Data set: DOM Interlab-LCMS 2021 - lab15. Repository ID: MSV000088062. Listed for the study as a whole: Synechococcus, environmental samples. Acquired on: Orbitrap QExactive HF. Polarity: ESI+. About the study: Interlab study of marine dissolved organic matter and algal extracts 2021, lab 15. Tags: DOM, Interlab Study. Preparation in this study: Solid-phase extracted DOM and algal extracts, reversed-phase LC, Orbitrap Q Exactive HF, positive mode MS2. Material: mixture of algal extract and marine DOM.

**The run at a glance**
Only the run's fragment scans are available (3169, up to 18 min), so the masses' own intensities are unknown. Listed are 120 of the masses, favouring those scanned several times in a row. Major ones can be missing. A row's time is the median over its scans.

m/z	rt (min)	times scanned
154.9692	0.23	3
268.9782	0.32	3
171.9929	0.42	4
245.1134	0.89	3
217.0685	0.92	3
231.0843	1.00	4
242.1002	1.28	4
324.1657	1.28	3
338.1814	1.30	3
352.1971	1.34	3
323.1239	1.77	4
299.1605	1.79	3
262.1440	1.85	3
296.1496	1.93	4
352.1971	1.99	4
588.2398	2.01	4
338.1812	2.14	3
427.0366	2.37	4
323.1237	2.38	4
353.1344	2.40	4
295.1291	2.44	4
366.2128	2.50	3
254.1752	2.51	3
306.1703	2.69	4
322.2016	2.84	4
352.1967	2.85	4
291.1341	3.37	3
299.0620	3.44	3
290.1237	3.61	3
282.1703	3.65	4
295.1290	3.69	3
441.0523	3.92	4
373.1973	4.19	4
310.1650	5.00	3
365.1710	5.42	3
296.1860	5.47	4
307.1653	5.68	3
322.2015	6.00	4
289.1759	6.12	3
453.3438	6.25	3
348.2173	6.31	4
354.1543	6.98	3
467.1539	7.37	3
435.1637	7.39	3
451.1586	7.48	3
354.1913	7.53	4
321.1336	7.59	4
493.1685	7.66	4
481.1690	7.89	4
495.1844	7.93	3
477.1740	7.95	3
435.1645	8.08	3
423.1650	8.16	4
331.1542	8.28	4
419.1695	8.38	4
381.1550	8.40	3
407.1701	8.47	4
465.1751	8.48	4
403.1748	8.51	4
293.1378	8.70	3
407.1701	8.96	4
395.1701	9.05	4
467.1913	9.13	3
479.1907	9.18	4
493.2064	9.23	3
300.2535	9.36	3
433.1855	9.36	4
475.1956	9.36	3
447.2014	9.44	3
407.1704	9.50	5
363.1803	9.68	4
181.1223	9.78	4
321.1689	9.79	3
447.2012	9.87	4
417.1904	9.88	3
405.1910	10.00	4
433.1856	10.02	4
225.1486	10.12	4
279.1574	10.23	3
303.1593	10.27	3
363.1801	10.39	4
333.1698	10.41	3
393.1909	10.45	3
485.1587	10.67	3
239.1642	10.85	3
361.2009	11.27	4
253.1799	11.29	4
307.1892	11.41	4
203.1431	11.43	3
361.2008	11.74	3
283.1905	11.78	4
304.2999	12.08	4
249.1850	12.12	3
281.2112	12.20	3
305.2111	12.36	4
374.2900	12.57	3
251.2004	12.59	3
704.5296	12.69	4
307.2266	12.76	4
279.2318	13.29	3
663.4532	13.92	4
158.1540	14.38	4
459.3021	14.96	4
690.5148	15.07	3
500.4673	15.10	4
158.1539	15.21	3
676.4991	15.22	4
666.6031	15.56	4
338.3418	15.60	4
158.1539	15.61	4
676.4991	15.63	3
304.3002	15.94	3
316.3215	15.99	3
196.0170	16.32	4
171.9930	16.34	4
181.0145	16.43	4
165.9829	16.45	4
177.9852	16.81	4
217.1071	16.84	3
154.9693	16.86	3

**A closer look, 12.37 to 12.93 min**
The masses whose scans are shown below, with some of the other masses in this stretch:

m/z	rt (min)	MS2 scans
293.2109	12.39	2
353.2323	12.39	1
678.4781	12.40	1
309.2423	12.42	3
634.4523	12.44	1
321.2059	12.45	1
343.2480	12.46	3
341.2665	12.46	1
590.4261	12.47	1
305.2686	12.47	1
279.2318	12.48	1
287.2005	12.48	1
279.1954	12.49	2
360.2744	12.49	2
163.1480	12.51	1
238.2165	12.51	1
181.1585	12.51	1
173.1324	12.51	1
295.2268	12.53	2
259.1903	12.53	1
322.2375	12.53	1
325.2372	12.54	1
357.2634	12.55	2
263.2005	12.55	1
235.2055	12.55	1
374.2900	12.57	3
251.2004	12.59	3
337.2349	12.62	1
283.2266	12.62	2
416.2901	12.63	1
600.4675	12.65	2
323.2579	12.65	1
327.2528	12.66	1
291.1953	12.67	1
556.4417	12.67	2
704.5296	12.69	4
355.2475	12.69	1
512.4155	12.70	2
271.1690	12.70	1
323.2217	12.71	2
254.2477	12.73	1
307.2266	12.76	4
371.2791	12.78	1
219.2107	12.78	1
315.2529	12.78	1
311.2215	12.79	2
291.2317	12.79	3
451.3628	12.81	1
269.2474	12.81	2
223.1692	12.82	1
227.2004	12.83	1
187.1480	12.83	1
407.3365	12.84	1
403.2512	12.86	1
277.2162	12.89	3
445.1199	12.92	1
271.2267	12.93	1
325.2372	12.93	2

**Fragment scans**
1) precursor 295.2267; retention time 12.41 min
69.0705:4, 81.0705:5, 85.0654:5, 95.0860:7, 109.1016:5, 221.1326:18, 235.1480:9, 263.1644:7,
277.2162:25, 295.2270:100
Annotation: Best ion formula, uncertain: C18H31O3+.
Assigned peaks: 295.2270: precursor; 277.2162: C18H29O2+ (loss of H2O); 109.1016: C8H13+ (loss of C10H18O3); 95.0860: C7H11+; 85.0654: C5H9O+; 81.0705: C6H9+; 69.0705: C5H9+

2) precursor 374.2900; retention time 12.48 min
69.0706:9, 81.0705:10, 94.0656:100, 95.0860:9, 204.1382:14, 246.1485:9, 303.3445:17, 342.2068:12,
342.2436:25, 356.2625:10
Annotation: Best ion formula, uncertain: C20H40NO5+. This scan alone may not settle the call.
Ranked candidates for C20H36O5 [M+NH4]+: PGF1alpha (LMFA03010137), CCCCCC(O)C=CC1C(O)CC(O)C1CCCCCCC(=O)O, p=28%; not listed, p=72%
Assigned peaks: 204.1382: C13H18NO+; 95.0860: C7H11+; 94.0656: C6H8N+; 81.0705: C6H9+; 69.0706: C5H9+

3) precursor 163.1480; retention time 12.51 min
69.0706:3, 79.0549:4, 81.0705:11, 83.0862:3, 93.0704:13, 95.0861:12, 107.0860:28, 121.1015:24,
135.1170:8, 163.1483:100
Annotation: Ion formula C12H19+; adduct and structure open.
Assigned peaks: 163.1483: precursor; 135.1170: C10H15+ (loss of C2H4); 121.1015: C9H13+ (loss of C3H6); 107.0860: C8H11+ (loss of C4H8); 95.0861: C7H11+ (loss of C5H8); 93.0704: C7H9+ (loss of C5H10); 83.0862: C6H11+ (loss of C6H8); 81.0705: C6H9+ (loss of C6H10); 79.0549: C6H7+ (loss of C6H12); 69.0706: C5H9+ (loss of C7H10)

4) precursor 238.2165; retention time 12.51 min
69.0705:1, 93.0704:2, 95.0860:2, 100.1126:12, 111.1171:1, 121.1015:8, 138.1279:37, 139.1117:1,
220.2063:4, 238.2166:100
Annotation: Ion formula C15H28NO+; adduct and structure open.
Assigned peaks: 238.2166: precursor; 220.2063: C15H26N+ (loss of H2O); 138.1279: C9H16N+ (loss of C6H12O); 121.1015: C9H13+ (loss of C6H15NO); 100.1126: C6H14N+ (loss of C9H14O); 95.0860: C7H11+ (loss of C8H17NO); 93.0704: C7H9+ (loss of C8H19NO)

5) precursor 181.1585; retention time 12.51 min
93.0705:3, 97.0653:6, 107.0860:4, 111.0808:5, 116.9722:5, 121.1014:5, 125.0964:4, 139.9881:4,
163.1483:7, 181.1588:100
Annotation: Ion formula C12H21O+; adduct and structure open.
Assigned peaks: 181.1588: precursor; 163.1483: C12H19+ (loss of H2O); 125.0964: C8H13O+ (loss of C4H8); 121.1014: C9H13+ (loss of C3H8O); 111.0808: C7H11O+ (loss of C5H10); 107.0860: C8H11+ (loss of C4H10O); 97.0653: C6H9O+ (loss of C6H12); 93.0705: C7H9+ (loss of C5H12O)

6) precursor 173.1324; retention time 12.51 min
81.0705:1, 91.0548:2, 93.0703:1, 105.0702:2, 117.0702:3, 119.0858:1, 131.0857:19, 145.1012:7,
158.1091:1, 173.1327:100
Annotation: Ion formula C13H17+; adduct and structure open.
Assigned peaks: 173.1327: precursor; 145.1012: C11H13+ (loss of C2H4); 131.0857: C10H11+ (loss of C3H6); 119.0858: C9H11+ (loss of C4H6); 117.0702: C9H9+ (loss of C4H8); 105.0702: C8H9+ (loss of C5H8); 93.0703: C7H9+ (loss of C6H8); 91.0548: C7H7+ (loss of C6H10); 81.0705: C6H9+ (loss of C7H8)

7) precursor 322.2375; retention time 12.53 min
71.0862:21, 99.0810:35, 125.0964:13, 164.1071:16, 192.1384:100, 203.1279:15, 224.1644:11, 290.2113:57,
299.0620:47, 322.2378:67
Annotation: Ion C19H32NO3+, likely [M+H]+ of C19H31NO3; structure open. Likely class: Organooxygen compounds.
Assigned peaks: 322.2378: precursor; 290.2113: C18H28NO2+ (loss of CH4O); 224.1644: C13H22NO2+ (loss of C6H10O); 192.1384: C12H18NO+ (loss of C7H14O2); 164.1071: C10H14NO+ (loss of C9H18O2); 125.0964: C8H13O+ (loss of C11H19NO2); 99.0810: C6H11O+; 71.0862: C5H11+

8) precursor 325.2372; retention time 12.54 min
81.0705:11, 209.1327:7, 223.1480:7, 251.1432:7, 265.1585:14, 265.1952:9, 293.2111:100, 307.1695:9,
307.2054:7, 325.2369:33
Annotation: Ion C19H33O4+, likely [M+H]+ of C19H32O4; structure open.
Assigned peaks: 325.2369: precursor; 293.2111: C18H29O3+ (loss of CH4O); 223.1480: C17H19+; 209.1327: C16H17+; 81.0705: C6H9+

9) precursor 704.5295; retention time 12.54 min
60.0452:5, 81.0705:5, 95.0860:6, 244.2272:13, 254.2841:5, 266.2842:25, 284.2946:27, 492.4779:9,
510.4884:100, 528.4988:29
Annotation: [M+H]+ of C38H73NO10; a weak lead is Alpha-Galactouronosylceramide II, CCCCCCCCCCCCCCCC(O)C(COC1OC(C(=O)O)C(O)C(O)C1O)NC(=O)C(O)CCCCCCCCCCCC or something close to it. Likely class: Sphingolipids.
Assigned peaks: 528.4988: C32H66NO4+ (loss of C6H8O6); 510.4884: C32H64NO3+ (loss of C6H10O7); 492.4779: C32H62NO2+; 284.2946: C18H38NO+; 266.2842: C18H36N+; 254.2841: C17H36N+; 244.2272: C14H30NO2+; 95.0860: C7H11+; 81.0705: C6H9+; 60.0452: C2H6NO+

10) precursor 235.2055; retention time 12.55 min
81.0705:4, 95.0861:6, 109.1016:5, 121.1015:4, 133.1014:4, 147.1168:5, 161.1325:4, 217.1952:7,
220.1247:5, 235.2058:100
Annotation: Ion formula C16H27O+; adduct and structure open.
Assigned peaks: 235.2058: precursor; 217.1952: C16H25+ (loss of H2O); 161.1325: C12H17+ (loss of C4H10O); 147.1168: C11H15+ (loss of C5H12O); 133.1014: C10H13+ (loss of C6H14O); 121.1015: C9H13+ (loss of C7H14O); 109.1016: C8H13+ (loss of C8H14O); 95.0861: C7H11+ (loss of C9H16O); 81.0705: C6H9+ (loss of C10H18O)

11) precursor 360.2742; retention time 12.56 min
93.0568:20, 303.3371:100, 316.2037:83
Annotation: Best ion formula, uncertain: C19H38NO5+. This ion alone may not settle the call.

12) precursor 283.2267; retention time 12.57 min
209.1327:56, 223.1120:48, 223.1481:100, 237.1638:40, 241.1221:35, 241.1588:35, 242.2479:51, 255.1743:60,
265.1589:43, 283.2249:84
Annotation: Best ion formula, uncertain: C17H31O3+. This scan alone may not settle the call.

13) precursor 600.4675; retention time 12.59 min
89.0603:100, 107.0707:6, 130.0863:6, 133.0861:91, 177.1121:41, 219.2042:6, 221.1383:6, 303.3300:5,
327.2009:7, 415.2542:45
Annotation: [M+NH4]+ of C30H62O10; probably Polidocanol, CCCCCCCCCCCCOCCOCCOCCOCCOCCOCCOCCOCCOCCO or a near isomer. Likely class: Organooxygen compounds.
Assigned peaks: 415.2542: C18H39O10+ (loss of C12H27N); 221.1383: C10H21O5+; 177.1121: C8H17O4+; 133.0861: C6H13O3+; 107.0707: C4H11O3+; 89.0603: C4H9O2+

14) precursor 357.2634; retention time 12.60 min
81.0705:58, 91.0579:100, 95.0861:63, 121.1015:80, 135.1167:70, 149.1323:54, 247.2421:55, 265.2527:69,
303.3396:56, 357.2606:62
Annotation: Ion C20H37O5+, likely [M+H]+ of C20H36O5; structure open.
Assigned peaks: 357.2606: precursor; 265.2527: C18H33O+ (loss of C2H4O4); 247.2421: C18H31+ (loss of C2H6O5); 149.1323: C11H17+; 135.1167: C10H15+; 121.1015: C9H13+; 95.0861: C7H11+; 81.0705: C6H9+

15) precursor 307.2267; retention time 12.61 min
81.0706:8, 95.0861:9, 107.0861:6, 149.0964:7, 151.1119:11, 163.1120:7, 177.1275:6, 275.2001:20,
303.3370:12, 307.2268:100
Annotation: Ion formula C19H31O3+; adduct and structure open.
Ranked candidates for C19H30O3 [M+H]+: CCC=CCC1C(=O)C=CC1CCCCCCCC(=O)OC, p=14%; not listed, p=86%
Assigned peaks: 307.2268: precursor; 177.1275: C12H17O+ (loss of C7H14O2); 163.1120: C11H15O+ (loss of C8H16O2); 151.1119: C10H15O+ (loss of C9H16O2); 149.0964: C10H13O+ (loss of C9H18O2); 107.0861: C8H11+; 95.0861: C7H11+; 81.0706: C6H9+

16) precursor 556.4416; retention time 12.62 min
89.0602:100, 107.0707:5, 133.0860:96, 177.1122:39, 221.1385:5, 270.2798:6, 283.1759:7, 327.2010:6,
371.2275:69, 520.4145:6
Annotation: [M+NH4]+ of C28H58O9; probably Octaethylene glycol monododecyl ether, CCCCCCCCCCCCOCCOCCOCCOCCOCCOCCOCCOCCO or a near isomer. Likely class: Organooxygen compounds.
Assigned peaks: 371.2275: C16H35O9+ (loss of C12H27N); 283.1759: C12H27O7+; 270.2798: C17H36NO+; 221.1385: C10H21O5+; 177.1122: C8H17O4+; 133.0860: C6H13O3+; 107.0707: C4H11O3+; 89.0602: C4H9O2+

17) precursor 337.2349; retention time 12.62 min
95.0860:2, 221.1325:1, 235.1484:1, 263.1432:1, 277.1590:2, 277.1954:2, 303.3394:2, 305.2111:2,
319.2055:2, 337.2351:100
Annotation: Best ion formula, uncertain: C18H34NaO4+. This ion alone may not settle the call.

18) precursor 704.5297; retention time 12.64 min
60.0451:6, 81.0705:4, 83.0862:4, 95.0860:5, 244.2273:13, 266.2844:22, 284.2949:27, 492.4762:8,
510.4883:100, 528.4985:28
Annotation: [M+H]+ of C38H73NO10; a weak lead is Alpha-Galactouronosylceramide II, CCCCCCCCCCCCCCCC(O)C(COC1OC(C(=O)O)C(O)C(O)C1O)NC(=O)C(O)CCCCCCCCCCCC or something close to it. Likely class: Sphingolipids.
Assigned peaks: 528.4985: C32H66NO4+ (loss of C6H8O6); 510.4883: C32H64NO3+ (loss of C6H10O7); 284.2949: C18H38NO+; 266.2844: C18H36N+; 244.2273: C14H30NO2+; 95.0860: C7H11+; 83.0862: C6H11+; 81.0705: C6H9+; 60.0451: C2H6NO+

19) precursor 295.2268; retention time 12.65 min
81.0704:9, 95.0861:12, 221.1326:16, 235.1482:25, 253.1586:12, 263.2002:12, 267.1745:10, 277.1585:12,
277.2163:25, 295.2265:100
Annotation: Best ion formula, uncertain: C18H31O3+.

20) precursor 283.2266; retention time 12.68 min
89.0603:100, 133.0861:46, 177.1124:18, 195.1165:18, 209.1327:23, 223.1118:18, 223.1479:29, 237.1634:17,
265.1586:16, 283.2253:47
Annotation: Ion C17H31O3+, likely [M+H]+ of C17H30O3; structure open.

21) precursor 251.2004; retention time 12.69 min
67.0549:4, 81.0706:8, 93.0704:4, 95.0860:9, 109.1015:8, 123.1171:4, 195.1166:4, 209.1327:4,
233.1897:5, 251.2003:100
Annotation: Ion formula C16H27O2+; adduct and structure open. Likely class: Fatty Acyls.
Assigned peaks: 251.2003: precursor; 233.1897: C16H25O+ (loss of H2O); 123.1171: C9H15+ (loss of C7H12O2); 109.1015: C8H13+ (loss of C8H14O2); 95.0860: C7H11+ (loss of C9H16O2); 93.0704: C7H9+ (loss of C9H18O2); 81.0706: C6H9+ (loss of C10H18O2); 67.0549: C5H7+ (loss of C11H20O2)

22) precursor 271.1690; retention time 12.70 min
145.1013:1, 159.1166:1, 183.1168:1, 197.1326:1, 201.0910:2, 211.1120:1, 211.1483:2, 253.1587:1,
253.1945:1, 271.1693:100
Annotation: Ion formula C18H23O2+; adduct and structure open.
Assigned peaks: 271.1693: precursor; 253.1587: C18H21O+ (loss of H2O); 211.1483: C16H19+ (loss of C2H4O2); 211.1120: C15H15O+ (loss of C3H8O); 201.0910: C13H13O2+ (loss of C5H10); 197.1326: C15H17+ (loss of C3H6O2); 183.1168: C14H15+ (loss of C4H8O2); 159.1166: C12H15+ (loss of C6H8O2); 145.1013: C11H13+ (loss of C7H10O2)

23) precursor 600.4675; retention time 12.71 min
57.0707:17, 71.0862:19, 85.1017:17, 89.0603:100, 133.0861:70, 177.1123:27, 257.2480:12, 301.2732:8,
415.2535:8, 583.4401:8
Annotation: Ion formula C30H66NO10+; adduct and structure open.
Assigned peaks: 257.2480: C16H33O2+; 177.1123: C8H17O4+; 133.0861: C6H13O3+; 89.0603: C4H9O2+; 85.1017: C6H13+; 71.0862: C5H11+; 57.0707: C4H9+

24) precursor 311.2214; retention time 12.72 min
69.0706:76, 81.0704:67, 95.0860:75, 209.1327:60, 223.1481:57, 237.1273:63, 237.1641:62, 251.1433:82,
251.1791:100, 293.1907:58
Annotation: Best ion formula, uncertain: C18H31O4+. This scan alone may not settle the call.

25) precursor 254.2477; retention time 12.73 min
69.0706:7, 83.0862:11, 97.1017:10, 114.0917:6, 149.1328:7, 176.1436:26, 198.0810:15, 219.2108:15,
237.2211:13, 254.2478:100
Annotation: Ion formula C16H32NO+; adduct and structure open.
Assigned peaks: 254.2478: precursor; 237.2211: C16H29O+ (loss of NH3); 219.2108: C16H27+ (loss of H2O + NH3); 114.0917: C6H12NO+ (loss of C10H20); 97.1017: C7H13+ (loss of C9H19NO); 83.0862: C6H11+ (loss of C10H21NO); 69.0706: C5H9+ (loss of C11H23NO)

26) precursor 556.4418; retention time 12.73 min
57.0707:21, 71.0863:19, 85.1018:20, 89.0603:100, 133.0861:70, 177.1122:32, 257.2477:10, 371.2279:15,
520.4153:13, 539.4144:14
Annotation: Ion formula C28H62NO9+; adduct and structure open.
Assigned peaks: 371.2279: C16H35O9+ (loss of C12H27N); 257.2477: C16H33O2+; 177.1122: C8H17O4+; 133.0861: C6H13O3+; 89.0603: C4H9O2+; 85.1018: C6H13+; 71.0863: C5H11+; 57.0707: C4H9+

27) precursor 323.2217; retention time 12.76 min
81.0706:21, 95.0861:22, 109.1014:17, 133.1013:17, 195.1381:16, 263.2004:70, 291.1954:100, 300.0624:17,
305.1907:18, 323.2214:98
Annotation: Ion formula C19H31O4+; adduct and structure open.
Assigned peaks: 323.2214: precursor; 291.1954: C18H27O3+ (loss of CH4O); 263.2004: C17H27O2+ (loss of C2H4O2); 195.1381: C12H19O2+ (loss of C7H12O2); 133.1013: C10H13+ (loss of C9H18O4); 109.1014: C8H13+; 95.0861: C7H11+; 81.0706: C6H9+

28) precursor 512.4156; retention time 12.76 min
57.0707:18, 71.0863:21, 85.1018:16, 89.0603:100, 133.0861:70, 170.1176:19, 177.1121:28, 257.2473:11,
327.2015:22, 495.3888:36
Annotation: [M+NH4]+ of C26H54O8; a weak lead is Dodecylheptaglycol, CCCCCCCCCCCCOCCOCCOCCOCCOCCOCCOCCO or something close to it. Likely class: Organooxygen compounds.
Assigned peaks: 327.2015: C14H31O8+ (loss of C12H27N); 257.2473: C16H33O2+; 177.1121: C8H17O4+; 170.1176: C9H16NO2+; 133.0861: C6H13O3+; 89.0603: C4H9O2+; 85.1018: C6H13+; 71.0863: C5H11+; 57.0707: C4H9+

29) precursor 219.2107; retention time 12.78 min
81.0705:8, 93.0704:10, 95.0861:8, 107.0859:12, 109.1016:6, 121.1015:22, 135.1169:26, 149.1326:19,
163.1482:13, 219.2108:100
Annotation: Ion formula C16H27+; adduct and structure open.
Assigned peaks: 219.2108: precursor; 163.1482: C12H19+ (loss of C4H8); 149.1326: C11H17+ (loss of C5H10); 135.1169: C10H15+ (loss of C6H12); 121.1015: C9H13+ (loss of C7H14); 109.1016: C8H13+ (loss of C8H14); 107.0859: C8H11+ (loss of C8H16); 95.0861: C7H11+ (loss of C9H16); 93.0704: C7H9+ (loss of C9H18); 81.0705: C6H9+ (loss of C10H18)

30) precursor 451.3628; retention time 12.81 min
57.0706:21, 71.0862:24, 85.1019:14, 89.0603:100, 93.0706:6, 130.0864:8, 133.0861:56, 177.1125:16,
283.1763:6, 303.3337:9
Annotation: [M+H]+ of C24H50O7; a weak lead is Hexaethylene glycol monododecyl ether, CCCCCCCCCCCCOCCOCCOCCOCCOCCOCCO or something close to it.
Assigned peaks: 283.1763: C12H27O7+ (loss of C12H24); 93.0706: C7H9+; 85.1019: C6H13+; 71.0862: C5H11+; 57.0706: C4H9+

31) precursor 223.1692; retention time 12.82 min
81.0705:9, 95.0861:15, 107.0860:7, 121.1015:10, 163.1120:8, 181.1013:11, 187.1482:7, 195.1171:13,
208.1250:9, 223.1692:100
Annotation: Best ion formula, uncertain: C14H23O2+.
Assigned peaks: 223.1692: precursor; 187.1482: C14H19+ (loss of 2 H2O); 163.1120: C11H15O+ (loss of C3H8O); 121.1015: C9H13+ (loss of C5H10O2); 107.0860: C8H11+ (loss of C6H12O2); 95.0861: C7H11+ (loss of C7H12O2); 81.0705: C6H9+ (loss of C8H14O2)

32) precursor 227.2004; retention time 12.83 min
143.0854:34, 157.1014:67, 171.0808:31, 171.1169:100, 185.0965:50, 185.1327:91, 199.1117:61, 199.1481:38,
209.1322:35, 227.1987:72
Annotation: Best ion formula, uncertain: C14H27O2+. This ion alone may not settle the call.

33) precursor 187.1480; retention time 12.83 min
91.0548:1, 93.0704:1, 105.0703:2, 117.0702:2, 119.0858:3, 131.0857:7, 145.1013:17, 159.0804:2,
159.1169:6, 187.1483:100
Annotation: Ion formula C14H19+; adduct and structure open.
Assigned peaks: 187.1483: precursor; 159.1169: C12H15+ (loss of C2H4); 145.1013: C11H13+ (loss of C3H6); 131.0857: C10H11+ (loss of C4H8); 119.0858: C9H11+ (loss of C5H8); 117.0702: C9H9+ (loss of C5H10); 105.0703: C8H9+ (loss of C6H10); 93.0704: C7H9+ (loss of C7H10); 91.0548: C7H7+ (loss of C7H12)

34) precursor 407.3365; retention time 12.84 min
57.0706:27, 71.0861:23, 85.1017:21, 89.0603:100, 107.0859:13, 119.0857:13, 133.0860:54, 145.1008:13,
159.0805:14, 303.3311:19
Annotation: [M+H]+ of C22H46O6; probably Laureth-5, CCCCCCCCCCCCOCCOCCOCCOCCOCCO or a near isomer. Likely class: Organooxygen compounds.
Ranked candidates for C22H46O6 [M+H]+: Laureth-5, CCCCCCCCCCCCOCCOCCOCCOCCOCCO, p=50%; CCCCCCC(C)CCCCOCCOCCOCCOCCOCCO, p=5%; CCCCCCCCC(C)CCOCCOCCOCCOCCOCCO, p=4%; CCCCCCCC(C)CCCOCCOCCOCCOCCOCCO, p=3%; not listed, p=38%
Assigned peaks: 145.1008: C11H13+; 119.0857: C9H11+; 107.0859: C8H11+; 85.1017: C6H13+; 71.0861: C5H11+; 57.0706: C4H9+

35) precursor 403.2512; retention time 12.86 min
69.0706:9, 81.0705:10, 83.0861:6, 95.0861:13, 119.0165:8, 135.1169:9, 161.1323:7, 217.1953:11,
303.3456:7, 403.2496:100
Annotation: Ranked ion formulas (unconfirmed): C21H39O5S+, score 0.21. Fragments with one fitting formula: 135.1169 C10H15+, 95.0861 C7H11+, 83.0861 C6H11+, 81.0705 C6H9+.

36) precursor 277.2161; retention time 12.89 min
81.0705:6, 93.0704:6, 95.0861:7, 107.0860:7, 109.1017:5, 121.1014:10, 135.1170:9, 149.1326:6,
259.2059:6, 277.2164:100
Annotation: Ion formula C18H29O2+; adduct and structure open. Likely class: Fatty Acyls.
Assigned peaks: 277.2164: precursor; 259.2059: C18H27O+ (loss of H2O); 149.1326: C11H17+ (loss of C7H12O2); 135.1170: C10H15+ (loss of C8H14O2); 121.1014: C9H13+ (loss of C9H16O2); 109.1017: C8H13+ (loss of C10H16O2); 107.0860: C8H11+ (loss of C10H18O2); 95.0861: C7H11+ (loss of C11H18O2); 93.0704: C7H9+ (loss of C11H20O2); 81.0705: C6H9+ (loss of C12H20O2)

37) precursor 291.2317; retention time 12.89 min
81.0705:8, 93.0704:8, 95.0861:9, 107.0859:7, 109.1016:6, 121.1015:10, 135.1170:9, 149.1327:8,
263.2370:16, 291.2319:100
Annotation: Ion formula C19H31O2+; adduct and structure open.
Assigned peaks: 291.2319: precursor; 263.2370: C18H31O+ (loss of CO); 149.1327: C11H17+ (loss of C8H14O2); 135.1170: C10H15+ (loss of C9H16O2); 121.1015: C9H13+ (loss of C10H18O2); 109.1016: C8H13+ (loss of C11H18O2); 107.0859: C8H11+ (loss of C11H20O2); 95.0861: C7H11+ (loss of C12H20O2); 93.0704: C7H9+ (loss of C12H22O2); 81.0705: C6H9+

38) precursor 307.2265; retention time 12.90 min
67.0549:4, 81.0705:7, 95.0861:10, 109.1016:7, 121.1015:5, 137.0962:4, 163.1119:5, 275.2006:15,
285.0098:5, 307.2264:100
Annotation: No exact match. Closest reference: FA 18:2;O3 ([M+H-2H2O]+ 293.2111), shifted by +14.0157 (+CH2). That gives C19H31O3+. Probably one more CH2 (methylated form or homolog); the site is not known. The formula is firmer than the structure.
Assigned peaks: 307.2264: precursor; 275.2006: C18H27O2+ (loss of CH4O); 163.1119: C11H15O+ (loss of C8H16O2); 137.0962: C9H13O+ (loss of C10H18O2); 121.1015: C9H13+ (loss of C10H18O3); 109.1016: C8H13+ (loss of C11H18O3); 95.0861: C7H11+; 81.0705: C6H9+; 67.0549: C5H7+

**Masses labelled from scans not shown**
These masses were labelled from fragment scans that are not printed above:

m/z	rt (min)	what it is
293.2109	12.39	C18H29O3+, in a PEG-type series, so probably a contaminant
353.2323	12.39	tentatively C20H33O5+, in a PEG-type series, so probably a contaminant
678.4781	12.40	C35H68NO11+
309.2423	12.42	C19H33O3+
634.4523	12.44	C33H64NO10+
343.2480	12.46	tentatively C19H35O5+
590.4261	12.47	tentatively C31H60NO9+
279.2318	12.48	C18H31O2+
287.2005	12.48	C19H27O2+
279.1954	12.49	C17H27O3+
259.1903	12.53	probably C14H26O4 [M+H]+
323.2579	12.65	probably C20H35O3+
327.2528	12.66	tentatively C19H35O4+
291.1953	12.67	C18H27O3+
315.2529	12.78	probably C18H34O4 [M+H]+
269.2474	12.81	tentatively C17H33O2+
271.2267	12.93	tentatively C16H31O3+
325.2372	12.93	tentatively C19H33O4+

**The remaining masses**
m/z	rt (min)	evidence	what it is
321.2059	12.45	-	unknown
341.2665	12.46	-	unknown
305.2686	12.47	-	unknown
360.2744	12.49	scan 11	tentatively C19H38NO5+
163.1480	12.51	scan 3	C12H19+
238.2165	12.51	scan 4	C15H28NO+
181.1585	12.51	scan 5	C12H21O+
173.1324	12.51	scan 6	C13H17+
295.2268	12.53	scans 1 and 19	tentatively C18H31O3+
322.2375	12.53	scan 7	probably C19H31NO3 [M+H]+
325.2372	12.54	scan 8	probably C19H32O4 [M+H]+
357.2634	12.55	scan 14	probably C20H36O5 [M+H]+
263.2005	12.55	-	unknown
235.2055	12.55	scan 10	C16H27O+
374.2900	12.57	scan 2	tentatively C20H40NO5+
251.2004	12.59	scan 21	C16H27O2+
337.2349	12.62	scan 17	tentatively C18H34NaO4+
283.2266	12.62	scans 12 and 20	probably C17H30O3 [M+H]+
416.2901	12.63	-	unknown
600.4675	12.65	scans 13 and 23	likely Polidocanol or an isomer, C30H62O10 [M+NH4]+, usually a lab contaminant
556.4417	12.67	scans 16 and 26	likely Octaethylene glycol monododecyl ether or an isomer, C28H58O9 [M+NH4]+, usually a lab contaminant
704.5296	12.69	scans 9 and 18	tentatively Alpha-Galactouronosylceramide II or an isomer, C38H73NO10 [M+H]+
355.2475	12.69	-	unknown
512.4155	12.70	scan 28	tentatively Dodecylheptaglycol or an isomer, C26H54O8 [M+NH4]+, usually a lab contaminant
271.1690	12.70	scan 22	C18H23O2+
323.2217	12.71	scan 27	C19H31O4+
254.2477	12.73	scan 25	C16H32NO+
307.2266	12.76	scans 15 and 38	C19H31O3+
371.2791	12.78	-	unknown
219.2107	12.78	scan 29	C16H27+
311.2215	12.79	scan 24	tentatively C18H31O4+
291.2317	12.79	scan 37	C19H31O2+
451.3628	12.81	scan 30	tentatively Hexaethylene glycol monododecyl ether or an isomer, C24H50O7 [M+H]+, usually a lab contaminant
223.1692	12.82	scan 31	tentatively C14H23O2+
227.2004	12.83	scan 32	tentatively C14H27O2+
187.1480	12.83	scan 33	C14H19+
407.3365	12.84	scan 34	likely Laureth-5 or an isomer, C22H46O6 [M+H]+, usually a lab contaminant
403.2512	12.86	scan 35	unknown
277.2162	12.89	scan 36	C18H29O2+
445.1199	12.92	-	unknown